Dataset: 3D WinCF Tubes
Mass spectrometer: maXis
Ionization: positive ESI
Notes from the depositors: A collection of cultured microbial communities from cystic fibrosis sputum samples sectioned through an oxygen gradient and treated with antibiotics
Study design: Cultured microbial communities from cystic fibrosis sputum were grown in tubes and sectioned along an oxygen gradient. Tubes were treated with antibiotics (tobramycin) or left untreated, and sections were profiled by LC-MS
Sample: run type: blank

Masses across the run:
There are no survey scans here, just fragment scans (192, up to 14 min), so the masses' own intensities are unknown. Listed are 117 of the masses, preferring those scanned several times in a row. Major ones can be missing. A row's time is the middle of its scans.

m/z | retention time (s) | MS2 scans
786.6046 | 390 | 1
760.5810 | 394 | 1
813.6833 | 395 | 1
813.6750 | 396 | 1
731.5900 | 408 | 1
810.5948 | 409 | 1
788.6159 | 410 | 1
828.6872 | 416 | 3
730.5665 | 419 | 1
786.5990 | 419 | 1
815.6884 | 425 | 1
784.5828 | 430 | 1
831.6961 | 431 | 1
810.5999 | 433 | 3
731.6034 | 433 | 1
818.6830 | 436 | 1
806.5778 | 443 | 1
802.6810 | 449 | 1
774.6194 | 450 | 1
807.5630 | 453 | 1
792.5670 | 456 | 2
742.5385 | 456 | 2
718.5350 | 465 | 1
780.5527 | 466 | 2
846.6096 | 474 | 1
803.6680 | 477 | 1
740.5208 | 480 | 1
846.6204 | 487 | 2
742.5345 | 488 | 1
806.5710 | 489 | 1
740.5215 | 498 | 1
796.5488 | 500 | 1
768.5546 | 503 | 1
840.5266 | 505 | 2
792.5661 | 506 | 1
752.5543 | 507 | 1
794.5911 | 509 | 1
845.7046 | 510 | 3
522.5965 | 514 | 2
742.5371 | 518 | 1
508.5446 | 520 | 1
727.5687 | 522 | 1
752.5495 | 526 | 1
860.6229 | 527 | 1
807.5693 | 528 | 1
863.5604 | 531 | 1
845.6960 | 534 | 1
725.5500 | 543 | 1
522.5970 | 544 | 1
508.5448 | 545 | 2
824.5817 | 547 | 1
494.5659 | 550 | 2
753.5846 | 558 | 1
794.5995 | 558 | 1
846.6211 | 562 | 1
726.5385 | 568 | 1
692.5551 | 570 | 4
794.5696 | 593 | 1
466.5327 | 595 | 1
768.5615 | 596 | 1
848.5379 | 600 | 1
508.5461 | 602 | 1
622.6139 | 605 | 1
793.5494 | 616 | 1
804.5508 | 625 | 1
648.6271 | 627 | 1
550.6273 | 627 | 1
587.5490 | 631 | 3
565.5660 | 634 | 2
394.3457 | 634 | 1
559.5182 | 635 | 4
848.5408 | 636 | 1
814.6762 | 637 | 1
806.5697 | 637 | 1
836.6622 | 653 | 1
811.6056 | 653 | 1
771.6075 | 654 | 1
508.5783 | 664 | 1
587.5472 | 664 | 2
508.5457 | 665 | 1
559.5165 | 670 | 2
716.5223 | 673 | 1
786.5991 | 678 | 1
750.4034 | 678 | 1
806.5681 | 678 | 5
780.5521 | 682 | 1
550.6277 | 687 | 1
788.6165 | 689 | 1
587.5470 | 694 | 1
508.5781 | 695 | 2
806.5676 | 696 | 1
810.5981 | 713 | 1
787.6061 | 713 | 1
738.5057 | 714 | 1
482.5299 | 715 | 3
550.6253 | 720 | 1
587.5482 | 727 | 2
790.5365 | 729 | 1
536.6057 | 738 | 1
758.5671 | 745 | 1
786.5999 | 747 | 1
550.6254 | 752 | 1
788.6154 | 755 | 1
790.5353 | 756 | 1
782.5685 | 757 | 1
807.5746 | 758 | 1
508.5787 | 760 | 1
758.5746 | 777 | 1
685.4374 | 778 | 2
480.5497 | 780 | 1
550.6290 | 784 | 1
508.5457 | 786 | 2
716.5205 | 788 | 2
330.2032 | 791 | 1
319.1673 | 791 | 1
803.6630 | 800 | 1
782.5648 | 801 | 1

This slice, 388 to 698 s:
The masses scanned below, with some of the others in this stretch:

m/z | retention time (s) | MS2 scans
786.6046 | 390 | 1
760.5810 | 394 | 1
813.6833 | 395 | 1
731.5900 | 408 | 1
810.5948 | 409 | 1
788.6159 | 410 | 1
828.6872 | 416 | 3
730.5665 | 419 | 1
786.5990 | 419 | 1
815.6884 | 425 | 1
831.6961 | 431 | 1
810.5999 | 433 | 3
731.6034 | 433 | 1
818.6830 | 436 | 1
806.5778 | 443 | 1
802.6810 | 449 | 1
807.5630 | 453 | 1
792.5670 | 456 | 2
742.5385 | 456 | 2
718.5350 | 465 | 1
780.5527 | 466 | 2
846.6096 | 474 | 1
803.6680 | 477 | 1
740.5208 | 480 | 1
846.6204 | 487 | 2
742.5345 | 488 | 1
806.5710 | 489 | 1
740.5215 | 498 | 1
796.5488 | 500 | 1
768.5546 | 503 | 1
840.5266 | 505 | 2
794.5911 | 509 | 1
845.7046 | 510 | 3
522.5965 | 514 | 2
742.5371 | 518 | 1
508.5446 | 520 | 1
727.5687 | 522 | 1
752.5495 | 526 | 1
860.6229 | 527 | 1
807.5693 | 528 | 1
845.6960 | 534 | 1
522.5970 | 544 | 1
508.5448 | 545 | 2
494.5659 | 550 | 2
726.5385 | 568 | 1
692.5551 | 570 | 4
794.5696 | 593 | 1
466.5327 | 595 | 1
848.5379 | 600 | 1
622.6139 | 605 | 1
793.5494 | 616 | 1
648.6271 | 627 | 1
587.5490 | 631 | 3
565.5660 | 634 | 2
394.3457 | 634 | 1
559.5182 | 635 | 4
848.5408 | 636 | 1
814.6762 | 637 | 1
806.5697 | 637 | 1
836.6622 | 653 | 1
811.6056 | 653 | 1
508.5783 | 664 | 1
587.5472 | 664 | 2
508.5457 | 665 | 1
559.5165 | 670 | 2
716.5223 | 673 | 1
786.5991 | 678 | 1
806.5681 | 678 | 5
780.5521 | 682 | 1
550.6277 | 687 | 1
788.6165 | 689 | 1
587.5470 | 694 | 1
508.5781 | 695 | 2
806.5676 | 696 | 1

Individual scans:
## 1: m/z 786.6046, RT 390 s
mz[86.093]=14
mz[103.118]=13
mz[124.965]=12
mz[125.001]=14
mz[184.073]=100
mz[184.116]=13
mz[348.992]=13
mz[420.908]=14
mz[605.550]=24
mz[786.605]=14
Lipid: PC 36:2 (C44H84NO8P, [M+H]+). Only the total of carbons and double bonds is known.
Assigned peaks: 786.605 precursor; 605.550 C39H73O4+; 125.001 C2H6O4P+

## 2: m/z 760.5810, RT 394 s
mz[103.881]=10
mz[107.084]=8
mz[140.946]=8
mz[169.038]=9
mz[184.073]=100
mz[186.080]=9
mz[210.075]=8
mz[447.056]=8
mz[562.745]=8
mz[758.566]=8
Fragments are those of a phosphatidylcholine. Mass fits PC 34:1, C42H82NO8P, as [M+H]+.
Assigned peaks: 210.075 C10H12NO4+; 107.084 C8H11+

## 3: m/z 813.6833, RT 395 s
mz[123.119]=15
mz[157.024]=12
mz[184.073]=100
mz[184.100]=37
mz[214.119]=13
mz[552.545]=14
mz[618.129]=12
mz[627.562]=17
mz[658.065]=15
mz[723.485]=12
[M+H]+ of SM 42:2;O2, C47H93N2O6P (rule-based lipid annotation).
Assigned peaks: 214.119 C7H21NO4P+

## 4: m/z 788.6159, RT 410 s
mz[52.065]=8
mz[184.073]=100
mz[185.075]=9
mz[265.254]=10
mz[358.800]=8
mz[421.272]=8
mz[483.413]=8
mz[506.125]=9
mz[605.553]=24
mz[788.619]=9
PC 36:1, C44H86NO8P, [M+H]+; phosphatidylcholine by its class-specific fragments.
Assigned peaks: 605.553 C39H73O4+

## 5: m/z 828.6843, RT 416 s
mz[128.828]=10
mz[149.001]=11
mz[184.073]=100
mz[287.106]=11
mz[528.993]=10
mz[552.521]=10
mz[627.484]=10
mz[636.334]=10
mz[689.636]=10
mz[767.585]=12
ether phosphatidylcholine; PC O-40:2; C48H94NO7P; [M+H]+. Sum composition; the individual chains are not resolved.

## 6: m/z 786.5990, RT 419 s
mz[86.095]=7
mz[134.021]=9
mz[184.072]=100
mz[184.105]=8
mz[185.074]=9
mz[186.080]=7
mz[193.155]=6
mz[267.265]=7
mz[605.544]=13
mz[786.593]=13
[M+H]+ of PC 36:2, C44H84NO8P (rule-based lipid annotation).
Assigned peaks: 786.593 precursor; 267.265 C18H35O+; 86.095 C5H12N+

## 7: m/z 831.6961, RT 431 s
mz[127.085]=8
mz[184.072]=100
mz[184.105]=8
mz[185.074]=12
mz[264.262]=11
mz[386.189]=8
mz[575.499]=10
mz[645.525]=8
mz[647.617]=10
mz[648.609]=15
Ion C47H96N2O7P+, likely [M+NH4]+ of C47H92NO7P; structure open. Estimated probability 0.74.
Assigned peaks: 648.609 C45H78NO+; 645.525 C37H74O6P+; 127.085 C6H11N2O+

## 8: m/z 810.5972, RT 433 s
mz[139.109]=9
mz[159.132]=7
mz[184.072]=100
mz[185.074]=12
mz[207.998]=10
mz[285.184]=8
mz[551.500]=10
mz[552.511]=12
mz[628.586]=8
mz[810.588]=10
phosphatidylcholine; PC 38:4; C46H84NO8P; [M+H]+.
Assigned peaks: 628.586 C38H78NO5+; 552.511 C38H66NO+; 551.500 C35H67O4+; 207.998 C5H7NO6P+

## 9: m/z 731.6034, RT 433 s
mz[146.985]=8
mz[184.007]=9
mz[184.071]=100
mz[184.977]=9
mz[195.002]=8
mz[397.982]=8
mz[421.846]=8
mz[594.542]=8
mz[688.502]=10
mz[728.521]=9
Ion formula probably C41H84N2O6P+. Estimated probability 0.81. Class: Sphingolipids.
Assigned peaks: 146.985 C4H4O4P+

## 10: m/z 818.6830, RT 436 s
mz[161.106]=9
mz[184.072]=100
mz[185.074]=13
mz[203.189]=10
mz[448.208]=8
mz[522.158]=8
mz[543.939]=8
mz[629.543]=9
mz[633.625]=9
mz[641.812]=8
Tentatively the lipid PC O-38:2 (C46H90NO7P, [M+NH4]+). The selected precursor is its M+1 isotope peak. Estimated probability 0.61.

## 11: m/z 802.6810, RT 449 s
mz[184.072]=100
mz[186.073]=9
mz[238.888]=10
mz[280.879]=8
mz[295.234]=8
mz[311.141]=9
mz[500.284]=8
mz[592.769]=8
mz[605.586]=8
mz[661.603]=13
Ion formula probably C45H93N3O6P+. Estimated probability 0.57.

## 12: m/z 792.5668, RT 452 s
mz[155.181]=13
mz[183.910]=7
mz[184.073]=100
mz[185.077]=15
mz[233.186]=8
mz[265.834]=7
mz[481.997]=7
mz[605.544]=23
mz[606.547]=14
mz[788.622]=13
Ion formula probably C42H83NO10P+. This scan alone may not settle the call. Estimated probability 0.80.

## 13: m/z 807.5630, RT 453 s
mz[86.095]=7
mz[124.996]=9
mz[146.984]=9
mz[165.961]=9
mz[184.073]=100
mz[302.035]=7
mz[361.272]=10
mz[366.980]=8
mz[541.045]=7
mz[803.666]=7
Ion formula probably C45H80N2O8P+. Estimated probability 0.74.
Assigned peaks: 361.272 C23H37O3+; 146.984 C4H4O4P+; 86.095 C5H12N+

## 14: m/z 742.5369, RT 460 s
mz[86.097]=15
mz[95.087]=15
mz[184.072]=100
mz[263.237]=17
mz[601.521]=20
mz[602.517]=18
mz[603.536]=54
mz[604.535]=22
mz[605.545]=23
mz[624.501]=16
Ion formula probably C41H77NO8P+. Estimated probability 0.83. Class: Glycerophospholipids.
Assigned peaks: 624.501 C40H66NO4+; 603.536 C39H71O4+; 601.521 C39H69O4+; 263.237 C18H31O+; 86.097 C5H12N+

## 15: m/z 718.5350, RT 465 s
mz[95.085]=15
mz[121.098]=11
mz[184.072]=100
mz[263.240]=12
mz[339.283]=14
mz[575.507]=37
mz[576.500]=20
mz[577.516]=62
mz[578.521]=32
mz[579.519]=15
The ion is C39H77NO8P+. Estimated probability 0.99.
Assigned peaks: 578.521 C33H73NO4P+; 577.516 C37H69O4+; 576.500 C36H66NO4+; 95.085 C7H11+

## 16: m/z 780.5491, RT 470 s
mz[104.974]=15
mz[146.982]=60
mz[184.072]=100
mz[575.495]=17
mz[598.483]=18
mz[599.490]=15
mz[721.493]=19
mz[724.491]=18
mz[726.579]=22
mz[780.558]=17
Tentatively the lipid PC 36:5 (C44H78NO8P, [M+H]+). Estimated probability 0.57.
Assigned peaks: 780.558 precursor; 724.491 C40H71NO8P+; 104.974 C2H2O3P+

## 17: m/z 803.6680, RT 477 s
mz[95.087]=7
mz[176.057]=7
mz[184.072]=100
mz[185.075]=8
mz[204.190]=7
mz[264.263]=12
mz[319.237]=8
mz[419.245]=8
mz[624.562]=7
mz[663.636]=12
Ion formula probably C45H92N2O7P+.
Assigned peaks: 663.636 C42H83N2O3+

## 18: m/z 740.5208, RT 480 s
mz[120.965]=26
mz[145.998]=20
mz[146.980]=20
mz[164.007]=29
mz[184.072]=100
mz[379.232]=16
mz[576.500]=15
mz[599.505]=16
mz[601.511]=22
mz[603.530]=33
Ion formula probably C41H75NO8P+. Estimated probability 0.57. Class: Glycerophospholipids.
Assigned peaks: 603.530 C39H71O4+; 599.505 C39H67O4+

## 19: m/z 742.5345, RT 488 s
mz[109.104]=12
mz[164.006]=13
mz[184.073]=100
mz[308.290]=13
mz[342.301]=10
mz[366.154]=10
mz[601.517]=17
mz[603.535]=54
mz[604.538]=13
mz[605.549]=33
Ion formula probably C41H77NO8P+. Estimated probability 0.78. Class: Glycerophospholipids.
Assigned peaks: 605.549 C39H73O4+; 603.535 C39H71O4+; 601.517 C39H69O4+; 342.301 C20H40NO3+

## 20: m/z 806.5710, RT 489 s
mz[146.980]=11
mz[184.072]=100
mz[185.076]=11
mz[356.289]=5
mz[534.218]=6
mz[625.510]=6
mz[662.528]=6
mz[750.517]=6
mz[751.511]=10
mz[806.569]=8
Likely the lipid PC 38:6 (C46H80NO8P, [M+H]+). Estimated probability 0.74.

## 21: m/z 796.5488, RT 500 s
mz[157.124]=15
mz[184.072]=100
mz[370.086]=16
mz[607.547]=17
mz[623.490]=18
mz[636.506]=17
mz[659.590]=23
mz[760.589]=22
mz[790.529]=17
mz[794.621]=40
Ion formula probably C44H79NO9P+.

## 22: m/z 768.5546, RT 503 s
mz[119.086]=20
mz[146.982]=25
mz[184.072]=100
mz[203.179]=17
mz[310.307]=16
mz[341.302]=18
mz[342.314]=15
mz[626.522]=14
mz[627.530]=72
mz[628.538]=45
The ion is C43H79NO8P+. Estimated probability 0.99. Class: Glycerophospholipids.
Assigned peaks: 628.538 C37H75NO4P+; 627.530 C41H71O4+; 626.522 C37H73NO4P+; 342.314 C24H40N+; 341.302 C21H41O3+; 310.307 C20H40NO+; 203.179 C15H23+; 119.086 C9H11+

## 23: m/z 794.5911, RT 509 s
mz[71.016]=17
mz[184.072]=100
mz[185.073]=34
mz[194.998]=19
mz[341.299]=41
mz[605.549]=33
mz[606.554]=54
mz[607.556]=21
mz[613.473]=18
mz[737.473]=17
Ion formula probably C42H85NO10P+. Estimated probability 0.58.
Assigned peaks: 613.473 C32H70O8P+; 606.554 C35H77NO4P+; 605.549 C39H73O4+

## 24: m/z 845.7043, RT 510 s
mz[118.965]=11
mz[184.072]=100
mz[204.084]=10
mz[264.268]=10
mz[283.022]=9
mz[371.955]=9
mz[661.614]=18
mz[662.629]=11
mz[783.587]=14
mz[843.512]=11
Ion formula probably C48H98N2O7P+. This scan alone may not settle the call. Estimated probability 0.71.
Assigned peaks: 661.614 C43H81O4+; 264.268 C18H34N+

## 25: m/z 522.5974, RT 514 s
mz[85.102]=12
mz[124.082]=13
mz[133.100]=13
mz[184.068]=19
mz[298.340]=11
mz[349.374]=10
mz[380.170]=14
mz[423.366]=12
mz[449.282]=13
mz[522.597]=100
Ion formula probably C36H76N+. This scan alone may not settle the call.

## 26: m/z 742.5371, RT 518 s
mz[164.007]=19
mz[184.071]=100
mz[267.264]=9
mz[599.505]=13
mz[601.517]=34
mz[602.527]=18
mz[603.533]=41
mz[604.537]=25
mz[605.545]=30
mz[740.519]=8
The ion is C41H77NO8P+. Estimated probability 0.93. Class: Glycerophospholipids.
Assigned peaks: 603.533 C39H71O4+; 602.527 C35H73NO4P+; 601.517 C39H69O4+; 599.505 C39H67O4+

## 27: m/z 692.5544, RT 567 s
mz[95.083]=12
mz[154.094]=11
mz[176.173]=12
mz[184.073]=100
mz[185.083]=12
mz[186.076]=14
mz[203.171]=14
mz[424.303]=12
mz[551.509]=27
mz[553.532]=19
Level 3: PC O-30:0 | C38H78NO7P | [M+H]+.

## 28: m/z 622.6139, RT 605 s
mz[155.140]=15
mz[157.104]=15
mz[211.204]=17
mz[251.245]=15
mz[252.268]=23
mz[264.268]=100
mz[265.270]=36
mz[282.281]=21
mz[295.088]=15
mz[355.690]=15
Fragments are those of a ceramide. Mass fits Cer 18:1;O2/22:0, C40H79NO3, as [M+H]+. Double-bond positions are not determined.
Assigned peaks: 264.268 C18H34N+; 252.268 C17H34N+; 211.204 C14H27O+

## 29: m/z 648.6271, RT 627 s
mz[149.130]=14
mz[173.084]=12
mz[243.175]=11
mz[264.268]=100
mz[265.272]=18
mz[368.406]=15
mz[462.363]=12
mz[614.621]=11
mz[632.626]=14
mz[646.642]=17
[M+H]+ of Cer 18:1;O2/24:1, C42H81NO3 (rule-based lipid annotation).
Assigned peaks: 264.268 C18H34N+; 243.175 C17H23O+

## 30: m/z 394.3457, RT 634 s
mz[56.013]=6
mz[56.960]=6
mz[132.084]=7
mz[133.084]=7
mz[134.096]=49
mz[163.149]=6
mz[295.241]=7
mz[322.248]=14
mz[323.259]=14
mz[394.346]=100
Ion C28H44N+, likely [M+H]+ of C28H43N; structure open. Estimated probability 0.92. Class: Benzene and substituted derivatives.
Assigned peaks: 394.346 precursor; 295.241 C22H31+; 163.149 C12H19+; 134.096 C9H12N+

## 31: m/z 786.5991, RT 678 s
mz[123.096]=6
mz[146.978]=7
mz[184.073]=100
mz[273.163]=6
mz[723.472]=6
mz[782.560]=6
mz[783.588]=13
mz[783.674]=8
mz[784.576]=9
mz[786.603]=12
The ion is C44H85NO8P+. Estimated probability 0.98. Class: Glycerophospholipids.
Assigned peaks: 786.603 precursor; 273.163 C21H21+

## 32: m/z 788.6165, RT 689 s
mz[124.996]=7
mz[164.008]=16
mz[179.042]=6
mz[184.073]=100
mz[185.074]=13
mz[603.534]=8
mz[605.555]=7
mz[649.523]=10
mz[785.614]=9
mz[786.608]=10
Lipid: PC 36:1 (C44H86NO8P, [M+H]+).
Assigned peaks: 603.534 C39H71O4+

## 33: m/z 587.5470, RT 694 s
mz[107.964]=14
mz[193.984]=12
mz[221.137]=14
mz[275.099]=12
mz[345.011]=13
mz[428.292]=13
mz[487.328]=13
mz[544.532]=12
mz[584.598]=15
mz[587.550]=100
The ion is C36H72N2NaO2+. This ion alone may not settle the call.

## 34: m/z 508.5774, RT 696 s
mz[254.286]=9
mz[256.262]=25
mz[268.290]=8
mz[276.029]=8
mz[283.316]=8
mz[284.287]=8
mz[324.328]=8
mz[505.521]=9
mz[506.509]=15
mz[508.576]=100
Ion formula probably C35H74N+. This scan alone may not settle the call.

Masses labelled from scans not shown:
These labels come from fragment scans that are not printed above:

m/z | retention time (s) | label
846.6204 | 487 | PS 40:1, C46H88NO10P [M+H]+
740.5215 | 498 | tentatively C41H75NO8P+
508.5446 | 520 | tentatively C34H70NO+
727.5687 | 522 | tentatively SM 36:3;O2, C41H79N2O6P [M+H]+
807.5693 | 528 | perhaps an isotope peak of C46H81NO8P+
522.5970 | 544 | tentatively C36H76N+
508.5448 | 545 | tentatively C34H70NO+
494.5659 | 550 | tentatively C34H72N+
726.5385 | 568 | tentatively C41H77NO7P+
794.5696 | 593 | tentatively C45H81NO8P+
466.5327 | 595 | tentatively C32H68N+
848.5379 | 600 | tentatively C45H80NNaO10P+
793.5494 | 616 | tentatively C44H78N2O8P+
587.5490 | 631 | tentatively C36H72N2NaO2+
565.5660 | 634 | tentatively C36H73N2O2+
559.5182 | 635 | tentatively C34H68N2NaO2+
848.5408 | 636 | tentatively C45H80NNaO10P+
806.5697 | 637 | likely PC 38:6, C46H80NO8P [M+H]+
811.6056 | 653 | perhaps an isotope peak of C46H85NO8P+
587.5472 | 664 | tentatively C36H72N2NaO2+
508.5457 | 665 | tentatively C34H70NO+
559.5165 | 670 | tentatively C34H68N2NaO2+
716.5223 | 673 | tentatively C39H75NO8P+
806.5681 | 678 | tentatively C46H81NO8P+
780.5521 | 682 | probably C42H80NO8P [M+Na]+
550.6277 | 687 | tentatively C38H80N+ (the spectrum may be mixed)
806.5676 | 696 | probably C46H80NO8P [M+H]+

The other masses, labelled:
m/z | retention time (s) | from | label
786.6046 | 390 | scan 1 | PC 36:2, C44H84NO8P [M+H]+
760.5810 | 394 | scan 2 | PC 34:1, C42H82NO8P [M+H]+
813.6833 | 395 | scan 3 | SM 42:2;O2, C47H93N2O6P [M+H]+
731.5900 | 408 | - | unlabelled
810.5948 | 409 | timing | probably [M+Na]+ of the molecule that gives 788.6159 (PC 36:1)
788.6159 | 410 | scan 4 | PC 36:1, C44H86NO8P [M+H]+
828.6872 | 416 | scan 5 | PC O-40:2, C48H94NO7P [M+H]+
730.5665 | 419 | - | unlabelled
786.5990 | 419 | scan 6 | PC 36:2, C44H84NO8P [M+H]+
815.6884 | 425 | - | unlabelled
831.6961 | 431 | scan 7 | probably C47H92NO7P [M+NH4]+
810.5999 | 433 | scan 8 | PC 38:4, C46H84NO8P [M+H]+
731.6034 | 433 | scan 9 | tentatively C41H84N2O6P+
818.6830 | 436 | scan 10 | perhaps an isotope peak of C46H94N2O7P+
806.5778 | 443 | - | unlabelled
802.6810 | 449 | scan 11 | tentatively C45H93N3O6P+
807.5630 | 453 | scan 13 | tentatively C45H80N2O8P+
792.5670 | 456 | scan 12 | tentatively C42H83NO10P+
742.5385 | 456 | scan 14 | tentatively C41H77NO8P+
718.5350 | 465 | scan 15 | C39H77NO8P+
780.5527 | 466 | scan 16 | tentatively PC 36:5, C44H78NO8P [M+H]+
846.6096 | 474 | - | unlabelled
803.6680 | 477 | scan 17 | tentatively C45H92N2O7P+
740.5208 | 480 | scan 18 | tentatively C41H75NO8P+
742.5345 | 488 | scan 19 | tentatively C41H77NO8P+
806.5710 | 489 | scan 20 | likely PC 38:6, C46H80NO8P [M+H]+
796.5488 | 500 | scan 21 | tentatively C44H79NO9P+
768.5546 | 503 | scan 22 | C43H79NO8P+
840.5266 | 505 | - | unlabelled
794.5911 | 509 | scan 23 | tentatively C42H85NO10P+
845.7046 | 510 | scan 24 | tentatively C48H98N2O7P+
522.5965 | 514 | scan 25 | tentatively C36H76N+
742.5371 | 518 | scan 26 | C41H77NO8P+
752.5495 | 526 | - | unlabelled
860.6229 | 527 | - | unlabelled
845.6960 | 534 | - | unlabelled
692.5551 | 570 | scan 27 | PC O-30:0, C38H78NO7P [M+H]+
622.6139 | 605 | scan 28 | Cer 18:1;O2/22:0, C40H79NO3 [M+H]+
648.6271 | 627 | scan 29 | Cer 18:1;O2/24:1, C42H81NO3 [M+H]+
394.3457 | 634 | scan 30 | probably C28H43N [M+H]+
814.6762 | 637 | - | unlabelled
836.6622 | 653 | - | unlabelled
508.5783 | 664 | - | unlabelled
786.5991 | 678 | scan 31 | C44H85NO8P+
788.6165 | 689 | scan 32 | PC 36:1, C44H86NO8P [M+H]+
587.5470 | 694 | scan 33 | probably C36H72N2NaO2+
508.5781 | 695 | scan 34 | tentatively C35H74N+

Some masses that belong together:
- At 410 s, 2 masses probably come from one molecule, PC 36:1 (C44H86NO8P): 788.6159 [M+H]+ and 810.5948 [M+Na]+.